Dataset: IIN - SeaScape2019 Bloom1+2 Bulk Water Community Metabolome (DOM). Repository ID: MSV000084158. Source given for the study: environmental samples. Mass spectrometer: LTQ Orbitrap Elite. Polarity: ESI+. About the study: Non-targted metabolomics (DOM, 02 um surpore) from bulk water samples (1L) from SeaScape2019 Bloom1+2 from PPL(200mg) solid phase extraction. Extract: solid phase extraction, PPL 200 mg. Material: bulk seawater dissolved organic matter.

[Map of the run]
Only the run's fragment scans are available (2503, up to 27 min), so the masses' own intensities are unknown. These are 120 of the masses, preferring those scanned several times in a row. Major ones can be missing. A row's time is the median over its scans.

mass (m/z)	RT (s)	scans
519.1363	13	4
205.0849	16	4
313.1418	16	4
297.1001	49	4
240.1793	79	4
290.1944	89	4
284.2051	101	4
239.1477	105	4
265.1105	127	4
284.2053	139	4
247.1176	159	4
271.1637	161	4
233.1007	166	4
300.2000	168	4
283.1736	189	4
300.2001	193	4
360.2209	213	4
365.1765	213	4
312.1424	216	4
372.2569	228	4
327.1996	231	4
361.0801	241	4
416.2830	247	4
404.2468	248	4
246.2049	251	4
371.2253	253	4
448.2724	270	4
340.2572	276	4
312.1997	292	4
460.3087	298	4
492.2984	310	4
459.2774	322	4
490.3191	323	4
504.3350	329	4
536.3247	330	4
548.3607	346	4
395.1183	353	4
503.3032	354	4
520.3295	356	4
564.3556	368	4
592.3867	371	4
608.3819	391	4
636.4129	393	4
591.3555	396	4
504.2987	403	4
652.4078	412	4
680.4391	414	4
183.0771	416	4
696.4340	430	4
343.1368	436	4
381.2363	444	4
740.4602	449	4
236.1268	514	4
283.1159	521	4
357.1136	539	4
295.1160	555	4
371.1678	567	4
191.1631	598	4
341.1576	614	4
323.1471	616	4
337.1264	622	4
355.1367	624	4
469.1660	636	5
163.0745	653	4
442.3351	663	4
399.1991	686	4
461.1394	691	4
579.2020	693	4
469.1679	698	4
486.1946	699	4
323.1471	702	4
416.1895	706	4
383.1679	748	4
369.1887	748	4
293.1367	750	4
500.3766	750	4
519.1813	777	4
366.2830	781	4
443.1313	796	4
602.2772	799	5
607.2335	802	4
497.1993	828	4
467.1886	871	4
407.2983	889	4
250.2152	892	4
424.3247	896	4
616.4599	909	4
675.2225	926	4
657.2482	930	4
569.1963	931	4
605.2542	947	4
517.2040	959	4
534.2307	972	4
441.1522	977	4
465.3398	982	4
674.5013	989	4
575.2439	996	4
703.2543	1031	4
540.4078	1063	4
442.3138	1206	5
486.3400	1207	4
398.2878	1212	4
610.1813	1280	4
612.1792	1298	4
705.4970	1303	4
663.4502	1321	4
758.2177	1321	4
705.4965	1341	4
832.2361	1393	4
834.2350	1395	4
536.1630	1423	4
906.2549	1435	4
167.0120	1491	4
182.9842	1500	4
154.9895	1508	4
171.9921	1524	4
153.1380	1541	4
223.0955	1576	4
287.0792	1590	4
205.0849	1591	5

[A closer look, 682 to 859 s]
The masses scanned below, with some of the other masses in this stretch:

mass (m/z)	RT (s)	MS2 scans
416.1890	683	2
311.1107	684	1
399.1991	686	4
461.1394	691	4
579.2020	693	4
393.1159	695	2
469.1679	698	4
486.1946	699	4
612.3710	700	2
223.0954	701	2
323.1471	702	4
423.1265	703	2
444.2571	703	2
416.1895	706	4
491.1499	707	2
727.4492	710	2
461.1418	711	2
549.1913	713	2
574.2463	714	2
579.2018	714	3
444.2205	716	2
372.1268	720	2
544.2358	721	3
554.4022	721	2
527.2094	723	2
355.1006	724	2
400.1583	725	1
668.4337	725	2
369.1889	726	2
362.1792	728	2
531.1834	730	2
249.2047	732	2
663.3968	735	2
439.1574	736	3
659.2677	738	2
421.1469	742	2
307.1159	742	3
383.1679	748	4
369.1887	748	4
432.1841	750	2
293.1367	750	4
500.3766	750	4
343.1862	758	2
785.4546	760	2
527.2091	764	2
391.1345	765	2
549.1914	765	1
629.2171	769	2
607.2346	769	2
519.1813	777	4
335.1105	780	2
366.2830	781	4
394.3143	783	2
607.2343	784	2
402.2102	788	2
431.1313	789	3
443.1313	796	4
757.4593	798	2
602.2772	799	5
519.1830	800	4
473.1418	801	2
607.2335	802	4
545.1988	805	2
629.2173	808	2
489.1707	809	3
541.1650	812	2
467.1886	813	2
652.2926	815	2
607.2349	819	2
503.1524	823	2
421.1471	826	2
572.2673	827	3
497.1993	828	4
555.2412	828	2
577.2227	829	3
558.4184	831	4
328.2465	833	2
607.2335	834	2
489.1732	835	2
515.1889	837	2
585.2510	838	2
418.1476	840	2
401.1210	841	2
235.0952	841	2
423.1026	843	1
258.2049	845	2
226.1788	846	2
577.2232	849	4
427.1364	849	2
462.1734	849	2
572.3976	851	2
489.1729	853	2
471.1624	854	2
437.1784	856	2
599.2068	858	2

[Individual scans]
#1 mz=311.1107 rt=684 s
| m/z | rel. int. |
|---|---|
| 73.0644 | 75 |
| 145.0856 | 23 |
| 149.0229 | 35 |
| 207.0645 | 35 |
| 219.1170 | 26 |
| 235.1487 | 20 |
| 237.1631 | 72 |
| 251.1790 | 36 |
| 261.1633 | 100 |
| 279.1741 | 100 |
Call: C15H19O7+; most likely C15H18O7 as [M+H]+. No structure assigned.

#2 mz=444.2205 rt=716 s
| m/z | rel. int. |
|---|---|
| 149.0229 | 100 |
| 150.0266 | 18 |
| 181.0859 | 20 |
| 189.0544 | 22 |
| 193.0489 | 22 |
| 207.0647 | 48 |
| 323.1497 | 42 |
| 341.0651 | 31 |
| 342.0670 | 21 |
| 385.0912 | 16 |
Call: Tentative composition C21H34NO9+.
Peak formulas, by exact mass:
- 149.0229 C8H5O3+
- 181.0859 C10H13O3+
- 189.0544 C11H9O3+
- 193.0489 C10H9O4+
- 207.0647 C11H11O4+
- 323.1497 C20H21NO3+•

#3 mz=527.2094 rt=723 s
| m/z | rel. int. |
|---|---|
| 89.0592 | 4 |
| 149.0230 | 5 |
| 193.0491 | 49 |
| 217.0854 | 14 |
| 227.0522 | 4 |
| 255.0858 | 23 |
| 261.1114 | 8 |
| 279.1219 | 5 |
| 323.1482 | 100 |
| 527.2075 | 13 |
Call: Composition C25H35O12+; not identified further. Another ion of the same compound would help confirm this.
Peak formulas, by exact mass:
- 89.0592 C4H9O2+
- 149.0230 C8H5O3+
- 193.0491 C10H9O4+
- 217.0854 C13H13O3+
- 255.0858 C12H15O6+
- 261.1114 C15H17O4+
- 279.1219 C15H19O5+
- 323.1482 C17H23O6+
- 527.2075 precursor

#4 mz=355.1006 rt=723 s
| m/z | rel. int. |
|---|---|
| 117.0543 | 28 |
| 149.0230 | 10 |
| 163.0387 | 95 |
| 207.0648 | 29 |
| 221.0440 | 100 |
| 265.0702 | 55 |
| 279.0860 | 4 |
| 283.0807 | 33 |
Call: Composition C16H19O9+; not identified further.
Peak formulas, by exact mass:
- 117.0543 C5H9O3+
- 149.0230 C8H5O3+
- 163.0387 C9H7O3+
- 207.0648 C11H11O4+
- 221.0440 C11H9O5+
- 265.0702 C13H13O6+ (loss of C3H6O3)
- 279.0860 C14H15O6+ (loss of C2H4O3)
- 283.0807 C13H15O7+ (loss of C3H4O2)

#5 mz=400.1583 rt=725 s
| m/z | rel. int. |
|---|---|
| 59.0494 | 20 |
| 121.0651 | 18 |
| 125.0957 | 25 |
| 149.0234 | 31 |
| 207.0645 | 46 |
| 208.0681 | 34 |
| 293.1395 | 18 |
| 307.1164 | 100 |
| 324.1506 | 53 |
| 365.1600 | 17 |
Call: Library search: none. Formula: undetermined. Small ions: 125.0957 C8H13O+, 59.0494 C3H7O+.

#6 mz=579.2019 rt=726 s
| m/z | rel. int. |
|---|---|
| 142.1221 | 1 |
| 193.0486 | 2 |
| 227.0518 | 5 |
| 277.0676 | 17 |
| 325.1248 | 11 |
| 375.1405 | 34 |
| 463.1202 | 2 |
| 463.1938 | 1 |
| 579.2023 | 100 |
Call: C26H36NaO13+; most likely C26H36O13 as [M+Na]+. No structure assigned.
Peak formulas, by exact mass:
- 193.0486 C10H9O4+
- 227.0518 C8H12NaO6+
- 277.0676 C12H14NaO6+
- 325.1248 C14H22NaO7+
- 375.1405 C18H24NaO7+
- 463.1202 C20H24NaO11+
- 579.2023 precursor

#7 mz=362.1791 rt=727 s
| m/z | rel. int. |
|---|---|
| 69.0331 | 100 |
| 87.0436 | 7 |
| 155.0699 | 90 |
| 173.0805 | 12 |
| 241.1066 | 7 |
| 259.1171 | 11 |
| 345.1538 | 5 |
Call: C16H28NO8+; most likely C16H24O8 as [M+NH4]+. No structure assigned.
Peak formulas, by exact mass:
- 69.0331 C4H5O+
- 87.0436 C4H7O2+
- 155.0699 C8H11O3+
- 173.0805 C8H13O4+
- 241.1066 C12H17O5+
- 259.1171 C12H19O6+
- 345.1538 C16H25O8+ (loss of NH3)
Possible structures for C16H24O8 [M+NH4]+ (probability):
- CC1CC(=O)OC(C)CC(=O)OC(C)CC(=O)OC(C)CC(=O)O1 (0.48)
- CC=CC(=O)OC(C)CC(=O)OC(C)CC(=O)OC(C)CC(=O)O (in silico) (0.03)
- not listed (0.49)

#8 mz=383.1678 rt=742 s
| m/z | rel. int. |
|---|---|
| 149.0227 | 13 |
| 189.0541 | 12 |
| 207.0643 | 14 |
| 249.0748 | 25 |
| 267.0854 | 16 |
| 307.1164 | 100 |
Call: C19H27O8+; most likely C19H26O8 as [M+H]+. No structure assigned.
Peak formulas, by exact mass:
- 149.0227 C8H5O3+
- 189.0541 C11H9O3+
- 207.0643 C11H11O4+
- 249.0748 C13H13O5+
- 267.0854 C13H15O6+
- 307.1164 C16H19O6+ (loss of C3H8O2)

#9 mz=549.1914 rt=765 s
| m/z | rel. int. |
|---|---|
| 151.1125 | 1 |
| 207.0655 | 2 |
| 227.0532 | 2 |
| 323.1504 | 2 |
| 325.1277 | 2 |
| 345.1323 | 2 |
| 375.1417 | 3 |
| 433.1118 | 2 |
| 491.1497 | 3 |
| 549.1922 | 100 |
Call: Composition C25H34NaO12+; not identified further.

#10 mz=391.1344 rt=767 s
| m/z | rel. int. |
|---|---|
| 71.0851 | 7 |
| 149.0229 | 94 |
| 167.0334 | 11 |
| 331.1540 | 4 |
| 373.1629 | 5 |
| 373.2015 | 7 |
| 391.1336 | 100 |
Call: Tentative composition C18H24NaO8+. Another ion of the same compound would help confirm this.
Peak formulas, by exact mass:
- 71.0851 C5H11+
- 149.0229 C8H5O3+
- 167.0334 C8H7O4+
- 391.1336 precursor

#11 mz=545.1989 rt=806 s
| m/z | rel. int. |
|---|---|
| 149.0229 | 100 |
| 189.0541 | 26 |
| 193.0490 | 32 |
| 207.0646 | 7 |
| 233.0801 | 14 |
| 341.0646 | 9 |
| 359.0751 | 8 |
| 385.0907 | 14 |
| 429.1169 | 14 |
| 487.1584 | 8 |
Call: Composition C28H33O11+; not identified further.
Peak formulas, by exact mass:
- 149.0229 C8H5O3+
- 189.0541 C11H9O3+
- 193.0490 C10H9O4+
- 207.0646 C11H11O4+
- 233.0801 C13H13O4+
- 341.0646 C18H13O7+
- 359.0751 C18H15O8+
- 385.0907 C20H17O8+
- 429.1169 C22H21O9+
- 487.1584 C25H27O10+ (loss of C3H6O)

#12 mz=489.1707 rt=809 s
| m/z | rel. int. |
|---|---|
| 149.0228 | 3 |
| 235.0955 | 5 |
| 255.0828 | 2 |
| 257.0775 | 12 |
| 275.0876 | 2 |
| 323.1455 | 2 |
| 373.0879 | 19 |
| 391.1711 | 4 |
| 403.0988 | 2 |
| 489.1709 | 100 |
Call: C23H30NaO10+; most likely C23H30O10 as [M+Na]+. No structure assigned.
Peak formulas, by exact mass:
- 149.0228 C8H5O3+
- 235.0955 C13H15O4+
- 255.0828 C10H16NaO6+
- 257.0775 C13H14NaO4+
- 275.0876 C13H16NaO5+
- 323.1455 C15H24NaO6+
- 373.0879 C17H18NaO8+
- 391.1711 C19H28NaO7+ (loss of C4H2O3)
- 403.0988 C18H20NaO9+ (loss of C5H10O)
- 489.1709 precursor

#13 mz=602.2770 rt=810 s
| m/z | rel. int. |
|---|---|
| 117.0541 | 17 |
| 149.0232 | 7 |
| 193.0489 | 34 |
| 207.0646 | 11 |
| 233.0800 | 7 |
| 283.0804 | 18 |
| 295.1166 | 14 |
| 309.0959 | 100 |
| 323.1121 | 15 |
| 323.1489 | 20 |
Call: C28H44NO13+; most likely C28H40O13 as [M+NH4]+. No structure assigned.
Peak formulas, by exact mass:
- 117.0541 C5H9O3+
- 149.0232 C8H5O3+
- 193.0489 C10H9O4+
- 207.0646 C11H11O4+
- 233.0800 C13H13O4+
- 283.0804 C13H15O7+
- 295.1166 C15H19O6+
- 309.0959 C15H17O7+
- 323.1121 C16H19O7+
- 323.1489 C17H23O6+

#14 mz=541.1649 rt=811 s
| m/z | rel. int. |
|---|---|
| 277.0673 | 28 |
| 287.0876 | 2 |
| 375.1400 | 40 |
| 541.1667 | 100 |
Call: C26H30NaO11+; most likely C26H30O11 as [M+Na]+. No structure assigned.
Peak formulas, by exact mass:
- 277.0673 C12H14NaO6+
- 287.0876 C14H16NaO5+
- 375.1400 C18H24NaO7+
- 541.1667 precursor

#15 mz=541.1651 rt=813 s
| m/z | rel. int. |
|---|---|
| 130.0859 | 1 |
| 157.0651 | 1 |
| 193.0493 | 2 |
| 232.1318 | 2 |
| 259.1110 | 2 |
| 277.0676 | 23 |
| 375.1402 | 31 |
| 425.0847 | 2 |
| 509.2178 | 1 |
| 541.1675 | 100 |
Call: C26H30NaO11+; most likely C26H30O11 as [M+Na]+. No structure assigned.
Peak formulas, by exact mass:
- 157.0651 C11H9O+
- 193.0493 C10H9O4+
- 259.1110 C19H15O+
- 277.0676 C12H14NaO6+
- 375.1402 C18H24NaO7+
- 541.1675 precursor

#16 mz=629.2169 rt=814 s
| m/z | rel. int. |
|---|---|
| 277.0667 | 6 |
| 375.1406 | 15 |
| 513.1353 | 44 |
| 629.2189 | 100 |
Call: C30H38NaO13+; most likely C30H38O13 as [M+Na]+. No structure assigned.
Peak formulas, by exact mass:
- 277.0667 C12H14NaO6+
- 375.1406 C18H24NaO7+
- 513.1353 C24H26NaO11+
- 629.2189 precursor

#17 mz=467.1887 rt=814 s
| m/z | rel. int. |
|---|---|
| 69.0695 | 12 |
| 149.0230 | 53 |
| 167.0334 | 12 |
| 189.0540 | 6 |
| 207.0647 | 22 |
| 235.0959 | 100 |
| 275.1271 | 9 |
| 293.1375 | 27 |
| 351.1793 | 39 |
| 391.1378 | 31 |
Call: Comes out with scan 12, and together they fit one molecule, C23H30O10, as [M+Na]+ there and [M+H]+ here. The ion is then C23H31O10+.
Peak formulas, by exact mass:
- 69.0695 C5H9+
- 149.0230 C8H5O3+
- 167.0334 C8H7O4+
- 189.0540 C11H9O3+
- 207.0647 C11H11O4+
- 235.0959 C13H15O4+
- 275.1271 C16H19O4+
- 293.1375 C16H21O5+
- 351.1793 C19H27O6+
- 391.1378 C20H23O8+ (loss of C3H8O2)

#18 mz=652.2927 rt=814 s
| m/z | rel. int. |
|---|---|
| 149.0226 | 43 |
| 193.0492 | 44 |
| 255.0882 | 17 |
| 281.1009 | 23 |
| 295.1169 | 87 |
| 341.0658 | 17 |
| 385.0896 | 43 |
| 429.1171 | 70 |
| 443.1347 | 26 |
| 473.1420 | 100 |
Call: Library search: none. Formula: undetermined.

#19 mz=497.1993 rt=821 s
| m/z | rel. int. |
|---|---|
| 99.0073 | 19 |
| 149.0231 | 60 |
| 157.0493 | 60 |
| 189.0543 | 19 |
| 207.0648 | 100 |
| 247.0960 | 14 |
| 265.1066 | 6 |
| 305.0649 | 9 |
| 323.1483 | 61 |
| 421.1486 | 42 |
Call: Composition C24H33O11+; not identified further.
Peak formulas, by exact mass:
- 99.0073 C4H3O3+
- 149.0231 C8H5O3+
- 157.0493 C7H9O4+
- 189.0543 C11H9O3+
- 207.0648 C11H11O4+
- 247.0960 C14H15O4+
- 265.1066 C14H17O5+
- 305.0649 C15H13O7+
- 323.1483 C17H23O6+
- 421.1486 C21H25O9+ (loss of C3H8O2)

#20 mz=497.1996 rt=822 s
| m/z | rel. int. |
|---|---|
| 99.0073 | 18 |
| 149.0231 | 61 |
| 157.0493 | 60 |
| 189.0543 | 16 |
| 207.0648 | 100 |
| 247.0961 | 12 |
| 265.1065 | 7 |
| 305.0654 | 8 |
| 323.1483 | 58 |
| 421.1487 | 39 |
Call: Composition C24H33O11+; not identified further.
Peak formulas, by exact mass:
- 99.0073 C4H3O3+
- 149.0231 C8H5O3+
- 157.0493 C7H9O4+
- 189.0543 C11H9O3+
- 207.0648 C11H11O4+
- 247.0961 C14H15O4+
- 265.1065 C14H17O5+
- 305.0654 C15H13O7+
- 323.1483 C17H23O6+
- 421.1487 C21H25O9+ (loss of C3H8O2)

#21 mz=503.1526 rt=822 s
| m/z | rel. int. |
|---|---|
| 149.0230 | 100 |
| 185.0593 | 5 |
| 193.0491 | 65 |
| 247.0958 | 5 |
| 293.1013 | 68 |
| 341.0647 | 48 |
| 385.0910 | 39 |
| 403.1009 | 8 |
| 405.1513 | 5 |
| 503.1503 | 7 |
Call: Composition C25H27O11+; not identified further.
Peak formulas, by exact mass:
- 149.0230 C8H5O3+
- 185.0593 C12H9O2+
- 193.0491 C10H9O4+
- 247.0958 C14H15O4+
- 293.1013 C15H17O6+
- 341.0647 C18H13O7+
- 385.0910 C20H17O8+
- 403.1009 C20H19O9+
- 503.1503 precursor

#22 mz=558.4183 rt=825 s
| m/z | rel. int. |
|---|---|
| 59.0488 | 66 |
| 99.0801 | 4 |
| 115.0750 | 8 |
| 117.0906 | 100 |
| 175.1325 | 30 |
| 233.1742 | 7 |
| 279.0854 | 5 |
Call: PPG (9), CC(O)COC(C)COC(C)COC(C)COC(C)COC(C)COC(C)COC(C)COC(C)CO; C27H56O10, [M+NH4]+. No standard was run.
Peak formulas, by exact mass:
- 59.0488 C3H7O+
- 99.0801 C6H11O+
- 115.0750 C6H11O2+
- 117.0906 C6H13O2+
- 175.1325 C9H19O3+
- 233.1742 C12H25O4+
Possible structures for C27H56O10 [M+NH4]+ (probability):
- PPG (9), CC(O)COC(C)COC(C)COC(C)COC(C)COC(C)COC(C)COC(C)COC(C)CO (0.94)
- not listed (0.06)

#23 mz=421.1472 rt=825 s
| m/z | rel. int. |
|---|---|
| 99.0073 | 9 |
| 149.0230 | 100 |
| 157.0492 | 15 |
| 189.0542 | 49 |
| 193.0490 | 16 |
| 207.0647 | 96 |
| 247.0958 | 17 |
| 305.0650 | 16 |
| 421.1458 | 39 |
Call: Composition C21H25O9+; not identified further.
Peak formulas, by exact mass:
- 99.0073 C4H3O3+
- 149.0230 C8H5O3+
- 157.0492 C7H9O4+
- 189.0542 C11H9O3+
- 193.0490 C10H9O4+
- 207.0647 C11H11O4+
- 247.0958 C14H15O4+
- 305.0650 C15H13O7+
- 421.1458 precursor

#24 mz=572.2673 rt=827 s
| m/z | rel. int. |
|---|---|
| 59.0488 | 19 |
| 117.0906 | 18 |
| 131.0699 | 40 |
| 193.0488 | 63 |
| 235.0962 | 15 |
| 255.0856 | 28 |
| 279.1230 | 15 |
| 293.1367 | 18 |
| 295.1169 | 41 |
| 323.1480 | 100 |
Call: C27H42NO12+; most likely C27H38O12 as [M+NH4]+. No structure assigned.
Peak formulas, by exact mass:
- 59.0488 C3H7O+
- 117.0906 C6H13O2+
- 131.0699 C6H11O3+
- 193.0488 C10H9O4+
- 235.0962 C13H15O4+
- 255.0856 C12H15O6+
- 293.1367 C16H21O5+
- 295.1169 C15H19O6+
- 323.1480 C17H23O6+

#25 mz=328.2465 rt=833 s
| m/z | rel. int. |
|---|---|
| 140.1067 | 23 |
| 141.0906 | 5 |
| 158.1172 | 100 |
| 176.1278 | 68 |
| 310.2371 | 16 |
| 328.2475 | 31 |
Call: Level 3: C18H33NO4 | [M+H]+ | CC(C)CC1NC(=O)CCCCCCCC(C)OC(=O)CC1O or isomer.
Peak formulas, by exact mass:
- 140.1067 C8H14NO+
- 158.1172 C8H16NO2+
- 176.1278 C8H18NO3+
- 310.2371 C18H32NO3+ (loss of H2O)
- 328.2475 precursor

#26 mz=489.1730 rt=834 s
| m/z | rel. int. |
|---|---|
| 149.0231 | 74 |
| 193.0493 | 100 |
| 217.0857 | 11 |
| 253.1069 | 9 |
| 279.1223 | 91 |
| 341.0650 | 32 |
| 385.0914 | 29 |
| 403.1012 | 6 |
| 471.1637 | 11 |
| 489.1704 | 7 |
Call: Composition C25H29O10+; not identified further. Likely class: Benzene and substituted derivatives.
Peak formulas, by exact mass:
- 149.0231 C8H5O3+
- 193.0493 C10H9O4+
- 217.0857 C13H13O3+
- 253.1069 C13H17O5+
- 279.1223 C15H19O5+
- 341.0650 C18H13O7+
- 385.0914 C20H17O8+
- 403.1012 C20H19O9+ (loss of C5H10O)
- 471.1637 C25H27O9+ (loss of H2O)
- 489.1704 precursor

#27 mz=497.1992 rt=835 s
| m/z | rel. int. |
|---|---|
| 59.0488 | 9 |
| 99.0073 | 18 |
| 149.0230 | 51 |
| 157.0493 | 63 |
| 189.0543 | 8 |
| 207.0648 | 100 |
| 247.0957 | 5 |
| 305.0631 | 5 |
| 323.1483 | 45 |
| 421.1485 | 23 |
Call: Composition C24H33O11+; not identified further.
Peak formulas, by exact mass:
- 59.0488 C3H7O+
- 99.0073 C4H3O3+
- 149.0230 C8H5O3+
- 157.0493 C7H9O4+
- 189.0543 C11H9O3+
- 207.0648 C11H11O4+
- 247.0957 C14H15O4+
- 323.1483 C17H23O6+
- 421.1485 C21H25O9+ (loss of C3H8O2)

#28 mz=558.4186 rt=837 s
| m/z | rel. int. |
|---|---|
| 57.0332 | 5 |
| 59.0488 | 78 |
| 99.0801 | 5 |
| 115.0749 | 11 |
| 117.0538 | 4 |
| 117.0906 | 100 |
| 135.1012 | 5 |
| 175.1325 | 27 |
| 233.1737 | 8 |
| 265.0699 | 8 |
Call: PPG (9), CC(O)COC(C)COC(C)COC(C)COC(C)COC(C)COC(C)COC(C)COC(C)CO; C27H56O10, [M+NH4]+. No standard was run.
Peak formulas, by exact mass:
- 57.0332 C3H5O+
- 59.0488 C3H7O+
- 99.0801 C6H11O+
- 115.0749 C6H11O2+
- 117.0538 C5H9O3+
- 117.0906 C6H13O2+
- 135.1012 C6H15O3+
- 175.1325 C9H19O3+
- 233.1737 C12H25O4+
Possible structures for C27H56O10 [M+NH4]+ (probability):
- PPG (9), CC(O)COC(C)COC(C)COC(C)COC(C)COC(C)COC(C)COC(C)COC(C)CO (0.95)
- not listed (0.05)

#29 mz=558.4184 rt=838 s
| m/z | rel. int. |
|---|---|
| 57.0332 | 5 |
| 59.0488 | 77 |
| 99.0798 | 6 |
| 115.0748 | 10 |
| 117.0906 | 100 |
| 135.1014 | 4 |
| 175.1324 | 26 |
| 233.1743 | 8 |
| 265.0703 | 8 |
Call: PPG (9), CC(O)COC(C)COC(C)COC(C)COC(C)COC(C)COC(C)COC(C)COC(C)CO; C27H56O10, [M+NH4]+. No standard was run. Likely class: Organooxygen compounds.
Peak formulas, by exact mass:
- 57.0332 C3H5O+
- 59.0488 C3H7O+
- 99.0798 C6H11O+
- 115.0748 C6H11O2+
- 117.0906 C6H13O2+
- 135.1014 C6H15O3+
- 175.1324 C9H19O3+
- 233.1743 C12H25O4+
Possible structures for C27H56O10 [M+NH4]+ (probability):
- PPG (9), CC(O)COC(C)COC(C)COC(C)COC(C)COC(C)COC(C)COC(C)COC(C)CO (0.95)
- not listed (0.05)

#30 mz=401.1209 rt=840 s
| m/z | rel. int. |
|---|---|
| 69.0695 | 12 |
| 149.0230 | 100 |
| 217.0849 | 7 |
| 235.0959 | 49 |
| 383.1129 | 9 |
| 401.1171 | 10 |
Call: Composition C21H21O8+; not identified further.
Peak formulas, by exact mass:
- 69.0695 C5H9+
- 149.0230 C8H5O3+
- 217.0849 C13H13O3+
- 235.0959 C13H15O4+
- 401.1171 precursor

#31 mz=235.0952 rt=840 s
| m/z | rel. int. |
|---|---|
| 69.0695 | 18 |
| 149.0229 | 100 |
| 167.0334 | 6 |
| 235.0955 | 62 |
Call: Composition C13H15O4+; not identified further.
Peak formulas, by exact mass:
- 69.0695 C5H9+
- 149.0229 C8H5O3+ (loss of C5H10O)
- 167.0334 C8H7O4+ (loss of C5H8)
- 235.0955 precursor
Possible structures for C13H14O4 [M+H]+ (probability):
- O=C1OCCCCCOC(=O)c2ccccc21 (0.09)
- 4,4-dimethyl-3,5-dihydro-2,6-benzodioxonine-1,7-dione, CC1(C)COC(=O)c2ccccc2C(=O)OC1 (0.05)
- CC1(C)COC(=O)c2cccc(c2)C(=O)OC1 (0.04)
- not listed (0.82)

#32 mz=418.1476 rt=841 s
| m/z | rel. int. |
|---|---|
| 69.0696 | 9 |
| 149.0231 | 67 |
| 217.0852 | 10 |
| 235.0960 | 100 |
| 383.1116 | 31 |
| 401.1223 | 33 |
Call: C21H24NO8+; most likely C21H20O8 as [M+NH4]+. No structure assigned.
Peak formulas, by exact mass:
- 69.0696 C5H9+
- 149.0231 C8H5O3+
- 217.0852 C13H13O3+
- 235.0960 C13H15O4+
- 383.1116 C21H19O7+ (loss of H2O + NH3)
- 401.1223 C21H21O8+ (loss of NH3)
Possible structures for C21H20O8 [M+NH4]+ (probability):
- CC(C)(COC(=O)c1ccc(C(=O)O)cc1)COC(=O)c1ccc(C(=O)O)cc1 (0.17)
- CC(C)(COC(=O)c1ccccc1C(=O)O)COC(=O)c1ccccc1C(=O)O (0.07)
- CC(C)(COC(=O)c1cccc(C(=O)O)c1)COC(=O)c1cccc(C(=O)O)c1 (0.07)
- 4-[5-(4-carboxybenzoyl)oxypentoxycarbonyl]benzoic acid, O=C(O)c1ccc(C(=O)OCCCCCOC(=O)c2ccc(C(=O)O)cc2)cc1 (0.04)
- not listed (0.65)

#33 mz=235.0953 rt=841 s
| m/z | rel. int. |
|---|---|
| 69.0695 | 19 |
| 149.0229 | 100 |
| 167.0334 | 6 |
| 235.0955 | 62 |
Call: Composition C13H15O4+; not identified further.
Peak formulas, by exact mass:
- 69.0695 C5H9+
- 149.0229 C8H5O3+ (loss of C5H10O)
- 167.0334 C8H7O4+ (loss of C5H8)
- 235.0955 precursor
Possible structures for C13H14O4 [M+H]+ (probability):
- O=C1OCCCCCOC(=O)c2ccccc21 (0.09)
- 4,4-dimethyl-3,5-dihydro-2,6-benzodioxonine-1,7-dione, CC1(C)COC(=O)c2ccccc2C(=O)OC1 (0.05)
- CC1(C)COC(=O)c2cccc(c2)C(=O)OC1 (0.04)
- not listed (0.82)

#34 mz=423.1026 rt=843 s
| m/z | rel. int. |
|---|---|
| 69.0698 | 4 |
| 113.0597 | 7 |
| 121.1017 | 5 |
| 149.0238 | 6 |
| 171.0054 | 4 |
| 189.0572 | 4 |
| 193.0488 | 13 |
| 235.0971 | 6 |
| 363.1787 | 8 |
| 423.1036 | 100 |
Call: Comes out with scan 32, and together they fit one molecule, C21H20O8, as [M+NH4]+ there and [M+Na]+ here. That would make the ion C21H20NaO8+.

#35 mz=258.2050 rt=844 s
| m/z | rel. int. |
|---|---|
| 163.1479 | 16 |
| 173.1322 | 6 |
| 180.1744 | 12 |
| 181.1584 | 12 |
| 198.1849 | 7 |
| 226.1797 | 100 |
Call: C14H28NO3+; most likely C14H27NO3 as [M+H]+. No structure assigned.
Peak formulas, by exact mass:
- 163.1479 C12H19+
- 173.1322 C13H17+
- 180.1744 C12H22N+ (loss of C2H6O3)
- 181.1584 C12H21O+ (loss of C2H7NO2)
- 198.1849 C12H24NO+ (loss of C2H4O2)
- 226.1797 C13H24NO2+ (loss of CH4O)
Possible structures for C14H27NO3 [M+H]+ (probability):
- COC(=O)CCCCCCCCCCCC(N)=O (in silico) (0.09)
- 14-amino-14-oxotetradecanoic acid, NC(=O)CCCCCCCCCCCCC(=O)O (in silico) (0.03)
- not listed (0.88)

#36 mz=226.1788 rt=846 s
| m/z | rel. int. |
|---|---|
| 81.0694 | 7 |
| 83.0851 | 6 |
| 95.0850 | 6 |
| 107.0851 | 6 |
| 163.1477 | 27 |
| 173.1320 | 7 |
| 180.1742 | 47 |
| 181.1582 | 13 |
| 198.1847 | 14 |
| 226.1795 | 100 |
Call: Composition C13H24NO2+; not identified further.
Peak formulas, by exact mass:
- 81.0694 C6H9+
- 83.0851 C6H11+
- 95.0850 C7H11+
- 107.0851 C8H11+
- 163.1477 C12H19+ (loss of CH5NO2)
- 173.1320 C13H17+ (loss of 2 H2O + NH3)
- 180.1742 C12H22N+ (loss of CH2O2)
- 181.1582 C12H21O+ (loss of CH3NO)
- 198.1847 C12H24NO+ (loss of CO)
- 226.1795 precursor

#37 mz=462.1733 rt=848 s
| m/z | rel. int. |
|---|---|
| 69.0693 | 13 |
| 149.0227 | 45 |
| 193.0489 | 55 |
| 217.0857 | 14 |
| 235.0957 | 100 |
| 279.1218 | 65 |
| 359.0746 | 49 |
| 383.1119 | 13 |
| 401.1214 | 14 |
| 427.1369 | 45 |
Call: C23H28NO9+; most likely C23H24O9 as [M+NH4]+. No structure assigned.
Peak formulas, by exact mass:
- 69.0693 C5H9+
- 149.0227 C8H5O3+
- 193.0489 C10H9O4+
- 217.0857 C13H13O3+
- 235.0957 C13H15O4+
- 279.1218 C15H19O5+
- 359.0746 C18H15O8+
- 383.1119 C21H19O7+
- 401.1214 C21H21O8+ (loss of C2H7NO)
- 427.1369 C23H23O8+ (loss of H2O + NH3)

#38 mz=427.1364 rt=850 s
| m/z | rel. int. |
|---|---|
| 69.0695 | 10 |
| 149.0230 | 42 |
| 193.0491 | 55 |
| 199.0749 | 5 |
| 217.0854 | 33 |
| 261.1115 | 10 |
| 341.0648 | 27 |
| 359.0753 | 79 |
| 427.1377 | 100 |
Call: Elutes with scan 37, and together they fit one molecule, C23H24O9, as [M+NH4]+ there and [M+H-H2O]+ here. So this ion is probably C23H23O8+.
Peak formulas, by exact mass:
- 69.0695 C5H9+
- 149.0230 C8H5O3+
- 193.0491 C10H9O4+
- 199.0749 C13H11O2+
- 217.0854 C13H13O3+
- 261.1115 C15H17O4+
- 341.0648 C18H13O7+ (loss of C5H10O)
- 359.0753 C18H15O8+ (loss of C5H8)
- 427.1377 precursor

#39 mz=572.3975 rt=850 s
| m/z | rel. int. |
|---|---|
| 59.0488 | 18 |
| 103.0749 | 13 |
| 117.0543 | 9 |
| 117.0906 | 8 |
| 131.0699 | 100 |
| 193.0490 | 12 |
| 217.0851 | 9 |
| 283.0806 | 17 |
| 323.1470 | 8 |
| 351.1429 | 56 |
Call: Tentative composition C27H58NO11+.
Peak formulas, by exact mass:
- 59.0488 C3H7O+
- 103.0749 C5H11O2+
- 117.0543 C5H9O3+
- 117.0906 C6H13O2+
- 131.0699 C6H11O3+
- 193.0490 C10H9O4+
- 217.0851 C13H13O3+

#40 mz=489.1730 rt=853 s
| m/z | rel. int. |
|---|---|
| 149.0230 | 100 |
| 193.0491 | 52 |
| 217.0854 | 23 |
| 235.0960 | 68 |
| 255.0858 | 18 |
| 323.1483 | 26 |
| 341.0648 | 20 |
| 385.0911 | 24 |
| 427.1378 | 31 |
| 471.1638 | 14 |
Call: Composition C25H29O10+; not identified further.
Peak formulas, by exact mass:
- 149.0230 C8H5O3+
- 193.0491 C10H9O4+
- 217.0854 C13H13O3+
- 235.0960 C13H15O4+
- 255.0858 C12H15O6+
- 323.1483 C17H23O6+
- 341.0648 C18H13O7+
- 385.0911 C20H17O8+
- 427.1378 C23H23O8+ (loss of C2H6O2)
- 471.1638 C25H27O9+ (loss of H2O)

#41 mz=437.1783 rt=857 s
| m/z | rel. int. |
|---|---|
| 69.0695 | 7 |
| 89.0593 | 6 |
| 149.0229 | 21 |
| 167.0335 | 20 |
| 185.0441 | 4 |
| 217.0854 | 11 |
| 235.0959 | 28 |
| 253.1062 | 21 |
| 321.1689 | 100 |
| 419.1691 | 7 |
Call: Tentative composition C22H29O9+.
Peak formulas, by exact mass:
- 69.0695 C5H9+
- 89.0593 C4H9O2+
- 149.0229 C8H5O3+
- 167.0335 C8H7O4+
- 185.0441 C8H9O5+
- 217.0854 C13H13O3+
- 235.0959 C13H15O4+
- 253.1062 C13H17O5+
- 321.1689 C18H25O5+
- 419.1691 C22H27O8+ (loss of H2O)

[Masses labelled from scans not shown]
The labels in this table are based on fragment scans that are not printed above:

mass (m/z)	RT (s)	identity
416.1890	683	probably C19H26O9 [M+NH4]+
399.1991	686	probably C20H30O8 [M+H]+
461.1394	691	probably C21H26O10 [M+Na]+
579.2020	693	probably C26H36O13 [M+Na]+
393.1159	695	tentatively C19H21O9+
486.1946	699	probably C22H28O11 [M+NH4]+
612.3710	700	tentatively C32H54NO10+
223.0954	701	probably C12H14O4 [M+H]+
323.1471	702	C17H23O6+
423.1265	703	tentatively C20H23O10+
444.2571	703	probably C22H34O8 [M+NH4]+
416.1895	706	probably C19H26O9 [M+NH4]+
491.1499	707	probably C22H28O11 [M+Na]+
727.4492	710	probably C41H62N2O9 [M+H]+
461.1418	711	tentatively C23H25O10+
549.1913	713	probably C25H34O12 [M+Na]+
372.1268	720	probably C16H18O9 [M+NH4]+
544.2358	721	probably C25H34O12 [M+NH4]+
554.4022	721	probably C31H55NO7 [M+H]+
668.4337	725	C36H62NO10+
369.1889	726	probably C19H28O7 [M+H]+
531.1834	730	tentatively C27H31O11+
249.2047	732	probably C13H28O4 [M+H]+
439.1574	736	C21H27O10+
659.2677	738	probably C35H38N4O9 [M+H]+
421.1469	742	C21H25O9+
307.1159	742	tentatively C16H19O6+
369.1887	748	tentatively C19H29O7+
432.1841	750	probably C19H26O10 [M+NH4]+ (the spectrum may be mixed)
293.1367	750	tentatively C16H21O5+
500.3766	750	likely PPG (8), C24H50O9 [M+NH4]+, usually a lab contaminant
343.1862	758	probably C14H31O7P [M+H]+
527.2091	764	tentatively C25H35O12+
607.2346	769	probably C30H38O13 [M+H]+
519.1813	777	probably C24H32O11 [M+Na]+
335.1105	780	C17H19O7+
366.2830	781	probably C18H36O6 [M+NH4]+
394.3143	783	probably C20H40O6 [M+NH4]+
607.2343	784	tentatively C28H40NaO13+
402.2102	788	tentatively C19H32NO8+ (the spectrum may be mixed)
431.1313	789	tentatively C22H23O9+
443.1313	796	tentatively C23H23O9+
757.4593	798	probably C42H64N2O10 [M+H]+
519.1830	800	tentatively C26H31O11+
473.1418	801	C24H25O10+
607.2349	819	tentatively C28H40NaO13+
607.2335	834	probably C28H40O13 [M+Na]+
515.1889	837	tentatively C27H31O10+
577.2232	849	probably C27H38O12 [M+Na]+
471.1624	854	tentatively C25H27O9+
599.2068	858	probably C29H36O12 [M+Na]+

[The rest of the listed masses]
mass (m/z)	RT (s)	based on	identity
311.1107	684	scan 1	probably C15H18O7 [M+H]+
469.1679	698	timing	probably [M+H]+ of the molecule that gives 486.1946 (C22H28O11)
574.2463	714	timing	probably [M+NH4]+ of the molecule that gives 579.2018 (C26H36O13)
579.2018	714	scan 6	probably C26H36O13 [M+Na]+
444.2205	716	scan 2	tentatively C21H34NO9+
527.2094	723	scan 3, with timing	probably [M+H]+ of the molecule that gives 544.2358 (C25H34O12)
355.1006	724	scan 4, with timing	probably [M+H]+ of the molecule that gives 372.1268 (C16H18O9)
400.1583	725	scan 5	unknown
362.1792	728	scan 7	probably C16H24O8 [M+NH4]+
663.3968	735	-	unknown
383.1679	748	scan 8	probably C19H26O8 [M+H]+
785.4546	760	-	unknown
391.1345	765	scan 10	tentatively C18H24NaO8+
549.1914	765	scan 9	probably C25H34NaO12+
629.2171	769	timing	probably [M+Na]+ of the molecule that gives 607.2346 (C30H38O13)
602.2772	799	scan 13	probably C28H40O13 [M+NH4]+
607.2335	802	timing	probably [M+Na]+ of the molecule that gives 602.2772 (C28H40O13)
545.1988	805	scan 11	C28H33O11+
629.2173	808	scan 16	probably C30H38O13 [M+Na]+
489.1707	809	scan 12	probably C23H30O10 [M+Na]+
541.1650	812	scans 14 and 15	probably C26H30O11 [M+Na]+
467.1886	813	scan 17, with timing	probably [M+H]+ of the molecule that gives 489.1707 (C23H30O10)
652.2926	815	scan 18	unknown
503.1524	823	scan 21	C25H27O11+
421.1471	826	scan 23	C21H25O9+
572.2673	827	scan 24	probably C27H38O12 [M+NH4]+
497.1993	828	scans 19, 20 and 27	C24H33O11+
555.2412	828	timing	probably [M+H]+ of the molecule that gives 572.2673 (C27H38O12)
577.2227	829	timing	probably [M+Na]+ of the molecule that gives 572.2673 (C27H38O12)
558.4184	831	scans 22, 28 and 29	PPG (9), C27H56O10 [M+NH4]+, usually a lab contaminant
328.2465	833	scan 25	tentatively CC(C)CC1NC(=O)CCCCCCCC(C)OC(=O)CC1O or an isomer, C18H33NO4 [M+H]+
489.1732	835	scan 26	C25H29O10+
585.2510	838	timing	probably [M+H]+ of the molecule that gives 607.2335 (C28H40O13)
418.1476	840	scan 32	probably C21H20O8 [M+NH4]+, in a PEG-type series, so probably a contaminant
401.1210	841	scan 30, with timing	probably [M+H]+ of the molecule that gives 418.1476 (C21H20O8), in a PEG-type series, so probably a contaminant
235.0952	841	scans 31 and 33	C13H15O4+
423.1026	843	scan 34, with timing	probably [M+Na]+ of the molecule that gives 418.1476 (C21H20O8), in a PEG-type series, so probably a contaminant
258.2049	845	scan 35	probably C14H27NO3 [M+H]+
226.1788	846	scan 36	C13H24NO2+
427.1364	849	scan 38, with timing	probably [M+H-H2O]+ of the molecule that gives 462.1734 (C23H24O9), in a PEG-type series, so probably a contaminant
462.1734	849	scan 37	probably C23H24O9 [M+NH4]+, in a PEG-type series, so probably a contaminant
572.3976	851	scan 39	tentatively C27H58NO11+
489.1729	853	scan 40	C25H29O10+
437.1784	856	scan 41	tentatively C22H29O9+

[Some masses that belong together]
- At 699 s, 2 masses probably come from one molecule, C22H28O11: 486.1946 [M+NH4]+ and 469.1679 [M+H]+.
- At 714 s, 2 masses probably come from one molecule, C26H36O13: 579.2018 [M+Na]+ and 574.2463 [M+NH4]+.
- At 720 s, 2 masses probably come from one molecule, C16H18O9: 372.1268 [M+NH4]+ and 355.1006 [M+H]+.
- At 721 s, 2 masses probably come from one molecule, C25H34O12: 544.2358 [M+NH4]+ and 527.2094 [M+H]+.
- At 769 s, 2 masses probably come from one molecule, C30H38O13: 607.2346 [M+H]+ and 629.2171 [M+Na]+.
- At 799 s, 2 masses probably come from one molecule, C28H40O13: 602.2772 [M+NH4]+ and 607.2335 [M+Na]+.
- At 809 s, 2 masses probably come from one molecule, C23H30O10: 489.1707 [M+Na]+ and 467.1886 [M+H]+.
- At 827 s, 3 masses probably come from one molecule, C27H38O12: 572.2673 [M+NH4]+, 555.2412 [M+H]+ and 577.2227 [M+Na]+.
- At 834 s, 2 masses probably come from one molecule, C28H40O13: 607.2335 [M+Na]+ and 585.2510 [M+H]+.
- At 840 s, 3 masses probably come from one molecule, C21H20O8, in a PEG-type series, so probably a contaminant: 418.1476 [M+NH4]+, 401.1210 [M+H]+ and 423.1026 [M+Na]+.
- At 849 s, 2 masses probably come from one molecule, C23H24O9, in a PEG-type series, so probably a contaminant: 462.1734 [M+NH4]+ and 427.1364 [M+H-H2O]+.